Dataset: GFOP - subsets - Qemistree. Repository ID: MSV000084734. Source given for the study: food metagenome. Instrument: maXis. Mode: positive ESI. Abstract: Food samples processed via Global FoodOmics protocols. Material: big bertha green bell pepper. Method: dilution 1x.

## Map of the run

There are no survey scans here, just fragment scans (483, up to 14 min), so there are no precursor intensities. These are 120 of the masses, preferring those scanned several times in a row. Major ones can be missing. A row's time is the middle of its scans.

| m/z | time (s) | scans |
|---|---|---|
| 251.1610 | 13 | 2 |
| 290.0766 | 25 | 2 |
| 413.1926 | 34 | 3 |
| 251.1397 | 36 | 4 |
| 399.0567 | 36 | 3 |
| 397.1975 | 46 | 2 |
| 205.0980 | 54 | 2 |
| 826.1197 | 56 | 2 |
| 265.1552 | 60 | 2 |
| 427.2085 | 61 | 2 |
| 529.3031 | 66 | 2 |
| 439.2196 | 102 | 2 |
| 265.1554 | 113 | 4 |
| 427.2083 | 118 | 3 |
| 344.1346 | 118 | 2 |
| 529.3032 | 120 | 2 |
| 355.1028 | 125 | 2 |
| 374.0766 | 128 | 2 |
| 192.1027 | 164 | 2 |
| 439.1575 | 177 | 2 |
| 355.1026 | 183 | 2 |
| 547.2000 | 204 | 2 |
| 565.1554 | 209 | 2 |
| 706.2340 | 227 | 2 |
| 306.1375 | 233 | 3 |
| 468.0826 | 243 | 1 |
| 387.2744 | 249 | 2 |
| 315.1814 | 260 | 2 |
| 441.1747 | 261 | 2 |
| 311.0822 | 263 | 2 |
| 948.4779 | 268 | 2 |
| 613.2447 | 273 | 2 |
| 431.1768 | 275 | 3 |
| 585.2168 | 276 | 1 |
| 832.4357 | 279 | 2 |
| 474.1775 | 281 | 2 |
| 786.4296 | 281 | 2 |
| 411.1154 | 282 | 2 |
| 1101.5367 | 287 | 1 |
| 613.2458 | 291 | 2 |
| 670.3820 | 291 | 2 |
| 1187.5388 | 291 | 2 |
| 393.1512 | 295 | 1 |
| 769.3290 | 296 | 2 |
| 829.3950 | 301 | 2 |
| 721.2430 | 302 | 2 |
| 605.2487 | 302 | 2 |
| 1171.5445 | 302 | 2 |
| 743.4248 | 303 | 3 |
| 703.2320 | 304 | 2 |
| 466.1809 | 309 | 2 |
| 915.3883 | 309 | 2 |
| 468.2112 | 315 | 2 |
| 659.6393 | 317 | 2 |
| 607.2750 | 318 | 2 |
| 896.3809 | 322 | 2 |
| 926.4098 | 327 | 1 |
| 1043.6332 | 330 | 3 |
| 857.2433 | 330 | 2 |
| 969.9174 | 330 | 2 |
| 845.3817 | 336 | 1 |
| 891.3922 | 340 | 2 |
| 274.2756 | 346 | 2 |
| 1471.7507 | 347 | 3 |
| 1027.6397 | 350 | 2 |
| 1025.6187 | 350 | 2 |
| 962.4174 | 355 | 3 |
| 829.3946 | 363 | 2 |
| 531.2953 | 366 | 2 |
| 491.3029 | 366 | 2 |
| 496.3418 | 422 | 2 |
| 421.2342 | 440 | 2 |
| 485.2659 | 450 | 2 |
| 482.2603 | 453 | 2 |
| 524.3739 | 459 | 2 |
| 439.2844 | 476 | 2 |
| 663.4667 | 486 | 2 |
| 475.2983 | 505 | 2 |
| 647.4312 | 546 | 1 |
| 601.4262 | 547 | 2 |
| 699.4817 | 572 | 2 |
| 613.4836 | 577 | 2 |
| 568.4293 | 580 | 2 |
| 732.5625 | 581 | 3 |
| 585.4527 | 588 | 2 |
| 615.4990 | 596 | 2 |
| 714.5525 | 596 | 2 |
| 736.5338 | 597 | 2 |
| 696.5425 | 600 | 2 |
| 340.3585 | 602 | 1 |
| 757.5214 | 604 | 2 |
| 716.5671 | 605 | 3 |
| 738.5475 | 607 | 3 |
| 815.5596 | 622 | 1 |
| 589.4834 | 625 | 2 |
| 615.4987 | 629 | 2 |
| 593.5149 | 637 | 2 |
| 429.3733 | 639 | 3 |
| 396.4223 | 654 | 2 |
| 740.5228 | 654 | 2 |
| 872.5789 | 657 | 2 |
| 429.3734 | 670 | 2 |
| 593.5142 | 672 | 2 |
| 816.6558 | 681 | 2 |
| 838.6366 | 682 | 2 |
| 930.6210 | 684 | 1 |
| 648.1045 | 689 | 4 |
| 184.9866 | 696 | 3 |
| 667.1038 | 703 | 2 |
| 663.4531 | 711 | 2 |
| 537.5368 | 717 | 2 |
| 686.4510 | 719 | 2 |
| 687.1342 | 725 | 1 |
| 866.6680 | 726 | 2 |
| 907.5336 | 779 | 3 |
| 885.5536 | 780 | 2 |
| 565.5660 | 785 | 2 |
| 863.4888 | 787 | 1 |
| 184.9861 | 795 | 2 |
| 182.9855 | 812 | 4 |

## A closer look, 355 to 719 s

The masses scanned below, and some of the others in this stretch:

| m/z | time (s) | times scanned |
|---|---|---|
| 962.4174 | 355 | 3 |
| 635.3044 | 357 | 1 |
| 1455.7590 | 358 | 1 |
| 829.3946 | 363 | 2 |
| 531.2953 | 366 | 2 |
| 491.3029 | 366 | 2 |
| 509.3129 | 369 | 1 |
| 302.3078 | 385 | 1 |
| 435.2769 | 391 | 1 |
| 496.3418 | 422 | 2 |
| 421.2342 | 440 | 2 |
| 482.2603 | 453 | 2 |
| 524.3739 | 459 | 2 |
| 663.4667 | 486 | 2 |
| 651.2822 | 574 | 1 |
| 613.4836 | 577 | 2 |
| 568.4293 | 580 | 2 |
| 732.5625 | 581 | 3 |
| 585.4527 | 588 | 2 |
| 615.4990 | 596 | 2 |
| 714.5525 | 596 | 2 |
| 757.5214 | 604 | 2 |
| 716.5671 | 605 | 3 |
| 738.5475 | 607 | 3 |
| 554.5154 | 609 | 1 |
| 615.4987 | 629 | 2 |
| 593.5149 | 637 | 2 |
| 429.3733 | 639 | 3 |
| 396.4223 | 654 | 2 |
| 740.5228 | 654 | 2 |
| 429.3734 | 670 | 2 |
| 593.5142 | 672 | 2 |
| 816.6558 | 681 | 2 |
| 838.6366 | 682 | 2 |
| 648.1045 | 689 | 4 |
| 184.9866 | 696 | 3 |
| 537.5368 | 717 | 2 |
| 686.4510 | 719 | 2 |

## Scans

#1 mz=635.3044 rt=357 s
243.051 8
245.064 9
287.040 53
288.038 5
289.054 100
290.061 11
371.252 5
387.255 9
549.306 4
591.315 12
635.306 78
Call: Ion C31H48NaO12+, likely [M+Na]+ of C31H48O12; structure open.
Peak assignments: m/z 243.051 C10H11O7+; m/z 245.064 C8H14NaO7+; m/z 289.054 C9H14NaO9+; m/z 387.255 C24H35O4+; m/z 549.306 C28H46NaO9+ (loss of C3H2O3); m/z 591.315 C30H48NaO10+ (loss of CO2); m/z 635.306 C31H48NaO12+ (precursor)

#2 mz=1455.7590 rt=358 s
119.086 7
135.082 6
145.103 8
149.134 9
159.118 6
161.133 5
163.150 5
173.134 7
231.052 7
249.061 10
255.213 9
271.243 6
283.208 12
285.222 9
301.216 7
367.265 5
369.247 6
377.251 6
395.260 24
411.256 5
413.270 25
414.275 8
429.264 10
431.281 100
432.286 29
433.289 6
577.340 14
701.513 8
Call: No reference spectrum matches. Formula: undetermined. Fragments with one fitting formula: 173.134 C13H17+, 161.133 C12H17+, 159.118 C12H15+, 149.134 C11H17+, 119.086 C9H11+.

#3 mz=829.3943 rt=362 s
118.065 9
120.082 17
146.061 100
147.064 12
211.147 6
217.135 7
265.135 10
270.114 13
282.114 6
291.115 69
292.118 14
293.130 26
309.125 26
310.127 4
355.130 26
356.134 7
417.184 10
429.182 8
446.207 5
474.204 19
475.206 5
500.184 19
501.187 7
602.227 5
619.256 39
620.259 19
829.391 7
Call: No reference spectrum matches. Formula: undetermined. Fragments with one fitting formula: 120.082 C8H10N+, 118.065 C8H8N+.

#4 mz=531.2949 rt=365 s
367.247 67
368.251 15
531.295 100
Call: Ion C28H44NaO8+, likely [M+Na]+ of C28H44O8; structure open. This ion alone may not settle the call.

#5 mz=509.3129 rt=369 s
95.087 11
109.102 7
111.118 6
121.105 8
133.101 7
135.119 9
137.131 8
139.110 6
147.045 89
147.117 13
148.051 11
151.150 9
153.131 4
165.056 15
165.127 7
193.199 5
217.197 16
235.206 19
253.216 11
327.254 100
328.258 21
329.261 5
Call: Comes out with scan 4, and together they fit one molecule, C28H44O8, as [M+Na]+ there and [M+H]+ here. That would make the ion C28H45O8+.
Peak assignments: m/z 95.087 C7H11+; m/z 109.102 C8H13+; m/z 111.118 C8H15+; m/z 133.101 C10H13+; m/z 147.045 C9H7O2+; m/z 147.117 C11H15+; m/z 165.056 C9H9O3+; m/z 165.127 C11H17O+; m/z 235.206 C16H27O+; m/z 253.216 C16H29O2+; m/z 327.254 C19H35O4+

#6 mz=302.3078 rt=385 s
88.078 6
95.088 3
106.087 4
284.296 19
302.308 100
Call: The ion is C18H40NO2+. Likely class: Fatty Acyls.
Peak assignments: m/z 284.296 C18H38NO+ (loss of H2O); m/z 302.308 C18H40NO2+ (precursor)

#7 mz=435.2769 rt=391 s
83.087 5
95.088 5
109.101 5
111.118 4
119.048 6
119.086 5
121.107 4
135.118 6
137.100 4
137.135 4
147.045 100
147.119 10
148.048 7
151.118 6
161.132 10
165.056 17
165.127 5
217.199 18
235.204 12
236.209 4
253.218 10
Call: Ion C25H39O6+, likely [M+H]+ of C25H38O6; structure open.
Peak assignments: m/z 109.101 C8H13+; m/z 111.118 C8H15+; m/z 119.086 C9H11+; m/z 135.118 C10H15+; m/z 147.045 C9H7O2+; m/z 161.132 C12H17+; m/z 165.056 C9H9O3+; m/z 165.127 C11H17O+; m/z 253.218 C16H29O2+

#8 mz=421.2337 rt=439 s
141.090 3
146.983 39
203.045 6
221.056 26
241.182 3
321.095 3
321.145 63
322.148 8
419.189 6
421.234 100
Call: Ion C18H39NaO7P+, likely [M+Na]+ of C18H39O7P; structure open. Likely class: Organic phosphoric acids and derivatives.
Peak assignments: m/z 146.983 C2H5NaO4P+; m/z 203.045 C6H13NaO4P+; m/z 221.056 C6H15NaO5P+; m/z 241.182 C14H25O3+; m/z 321.145 C12H27NaO6P+; m/z 421.234 C18H39NaO7P+ (precursor)
Structure candidates for C18H39O7P [M+Na]+, most likely first: Tri(butoxyethyl)phosphate, CCCCOCCOP(=O)(OCCOCCCC)OCCOCCCC: 0.17; something else: 0.83

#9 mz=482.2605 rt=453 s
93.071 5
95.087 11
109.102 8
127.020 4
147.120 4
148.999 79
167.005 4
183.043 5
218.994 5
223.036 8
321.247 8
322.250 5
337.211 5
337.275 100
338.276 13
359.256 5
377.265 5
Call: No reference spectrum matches. Formula: undetermined. Fragments with one fitting formula: 109.102 C8H13+, 95.087 C7H11+, 93.071 C7H9+.

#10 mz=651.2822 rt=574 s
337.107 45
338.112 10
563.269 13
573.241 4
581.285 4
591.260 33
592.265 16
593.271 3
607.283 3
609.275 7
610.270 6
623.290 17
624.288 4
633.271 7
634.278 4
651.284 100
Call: Best ion formula, uncertain: C37H39N4O7+.
Peak assignments: m/z 337.107 C20H17O5+; m/z 563.269 C34H35N4O4+ (loss of C3H4O3); m/z 573.241 C36H33N2O5+ (loss of CH6N2O2); m/z 591.260 C35H35N4O5+ (loss of C2H4O2); m/z 609.275 C35H37N4O6+ (loss of C2H2O); m/z 610.270 C36H38N2O7+•; m/z 623.290 C36H39N4O6+ (loss of CO); m/z 633.271 C37H37N4O6+ (loss of H2O); m/z 651.284 C37H39N4O7+ (precursor)

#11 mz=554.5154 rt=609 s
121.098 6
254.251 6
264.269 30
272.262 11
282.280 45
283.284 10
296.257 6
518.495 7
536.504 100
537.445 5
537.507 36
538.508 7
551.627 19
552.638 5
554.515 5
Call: Ion C34H68NO4+, likely [M+H]+ of C34H67NO4; structure open. Likely class: Sphingolipids.
Peak assignments: m/z 264.269 C18H34N+; m/z 282.280 C18H36NO+; m/z 296.257 C18H34NO2+; m/z 518.495 C34H64NO2+ (loss of 2 H2O); m/z 536.504 C34H66NO3+ (loss of H2O); m/z 554.515 C34H68NO4+ (precursor)

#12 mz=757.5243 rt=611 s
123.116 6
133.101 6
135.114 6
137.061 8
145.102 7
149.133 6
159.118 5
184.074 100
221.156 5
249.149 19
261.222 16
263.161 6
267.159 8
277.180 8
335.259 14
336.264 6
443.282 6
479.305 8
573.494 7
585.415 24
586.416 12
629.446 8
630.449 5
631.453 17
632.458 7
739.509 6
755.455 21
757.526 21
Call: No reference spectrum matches. Formula: undetermined. Fragments with one fitting formula: 149.133 C11H17+, 145.102 C11H13+, 133.101 C10H13+.

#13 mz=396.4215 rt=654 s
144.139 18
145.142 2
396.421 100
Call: The ion is C26H54NO+.
Peak assignments: m/z 144.139 C8H18NO+; m/z 396.421 C26H54NO+ (precursor)
Structure candidates for C26H53NO [M+H]+, most likely first: N-octadecyloctanamide, CCCCCCCCCCCCCCCCCCNC(=O)CCCCCCC: 0.13; CCCCCCCCCCCCCCCCCCNC(=O)C(CCC)CCC (in silico): 0.04; something else: 0.83

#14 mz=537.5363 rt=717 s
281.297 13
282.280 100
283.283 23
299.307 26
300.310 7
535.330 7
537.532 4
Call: Ion C34H69N2O2+, likely [M+H]+ of C34H68N2O2; structure open. Likely class: Fatty Acyls.
Peak assignments: m/z 281.297 C18H37N2+; m/z 282.280 C18H36NO+; m/z 299.307 C18H39N2O+; m/z 537.532 C34H69N2O2+ (precursor)
Structure candidates for C34H68N2O2 [M+H]+, most likely first: N-[2-(hexadecanoylamino)ethyl]hexadecanamide, CCCCCCCCCCCCCCCC(=O)NCCNC(=O)CCCCCCCCCCCCCCC: 0.57; something else: 0.43

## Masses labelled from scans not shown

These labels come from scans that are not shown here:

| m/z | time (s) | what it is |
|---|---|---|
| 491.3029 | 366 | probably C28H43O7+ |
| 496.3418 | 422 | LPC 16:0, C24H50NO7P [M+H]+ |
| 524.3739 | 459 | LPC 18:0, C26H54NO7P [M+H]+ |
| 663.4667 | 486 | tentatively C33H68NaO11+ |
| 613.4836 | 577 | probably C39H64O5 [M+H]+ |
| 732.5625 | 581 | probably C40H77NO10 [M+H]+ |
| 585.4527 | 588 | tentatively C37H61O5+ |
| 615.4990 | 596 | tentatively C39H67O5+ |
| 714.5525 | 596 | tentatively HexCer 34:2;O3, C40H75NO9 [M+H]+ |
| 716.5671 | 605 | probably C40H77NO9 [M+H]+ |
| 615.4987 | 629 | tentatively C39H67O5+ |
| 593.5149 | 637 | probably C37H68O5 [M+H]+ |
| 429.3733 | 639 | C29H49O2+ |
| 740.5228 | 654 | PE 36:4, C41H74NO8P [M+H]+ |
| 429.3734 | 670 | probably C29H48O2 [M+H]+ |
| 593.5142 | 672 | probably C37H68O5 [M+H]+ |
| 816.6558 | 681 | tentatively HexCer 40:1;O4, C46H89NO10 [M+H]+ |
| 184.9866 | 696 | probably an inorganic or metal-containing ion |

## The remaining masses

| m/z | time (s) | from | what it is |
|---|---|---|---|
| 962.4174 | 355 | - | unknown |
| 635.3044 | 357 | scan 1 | probably C31H48O12 [M+Na]+ |
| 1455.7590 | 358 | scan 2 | unknown |
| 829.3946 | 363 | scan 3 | unknown |
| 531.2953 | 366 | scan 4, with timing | probably [M+Na]+ of the molecule that gives 509.3129 (C28H44O8) |
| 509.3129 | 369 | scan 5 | probably C28H44O8 [M+H]+ |
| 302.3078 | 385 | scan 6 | C18H40NO2+ |
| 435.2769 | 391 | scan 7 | probably C25H38O6 [M+H]+ |
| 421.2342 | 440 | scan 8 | probably C18H39O7P [M+Na]+ |
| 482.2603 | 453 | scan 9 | unknown |
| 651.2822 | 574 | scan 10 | tentatively C37H39N4O7+ |
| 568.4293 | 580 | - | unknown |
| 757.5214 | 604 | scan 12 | unknown |
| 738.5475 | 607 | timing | probably [M+Na]+ of the molecule that gives 716.5671 (C40H77NO9) |
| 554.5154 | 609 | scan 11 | probably C34H67NO4 [M+H]+ |
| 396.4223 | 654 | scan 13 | C26H54NO+ |
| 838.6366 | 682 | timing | probably [M+Na]+ of the molecule that gives 816.6558 (tentatively HexCer 40:1;O4) |
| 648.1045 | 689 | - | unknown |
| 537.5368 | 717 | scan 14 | probably C34H68N2O2 [M+H]+ |
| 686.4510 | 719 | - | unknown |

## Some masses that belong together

- At 369 s, 2 masses probably come from one molecule, C28H44O8: 509.3129 [M+H]+ and 531.2953 [M+Na]+.
- At 605 s, 2 masses probably come from one molecule, C40H77NO9: 716.5671 [M+H]+ and 738.5475 [M+Na]+.
- At 681 s, 2 masses probably come from one molecule, tentatively HexCer 40:1;O4 (C46H89NO10): 816.6558 [M+H]+ and 838.6366 [M+Na]+.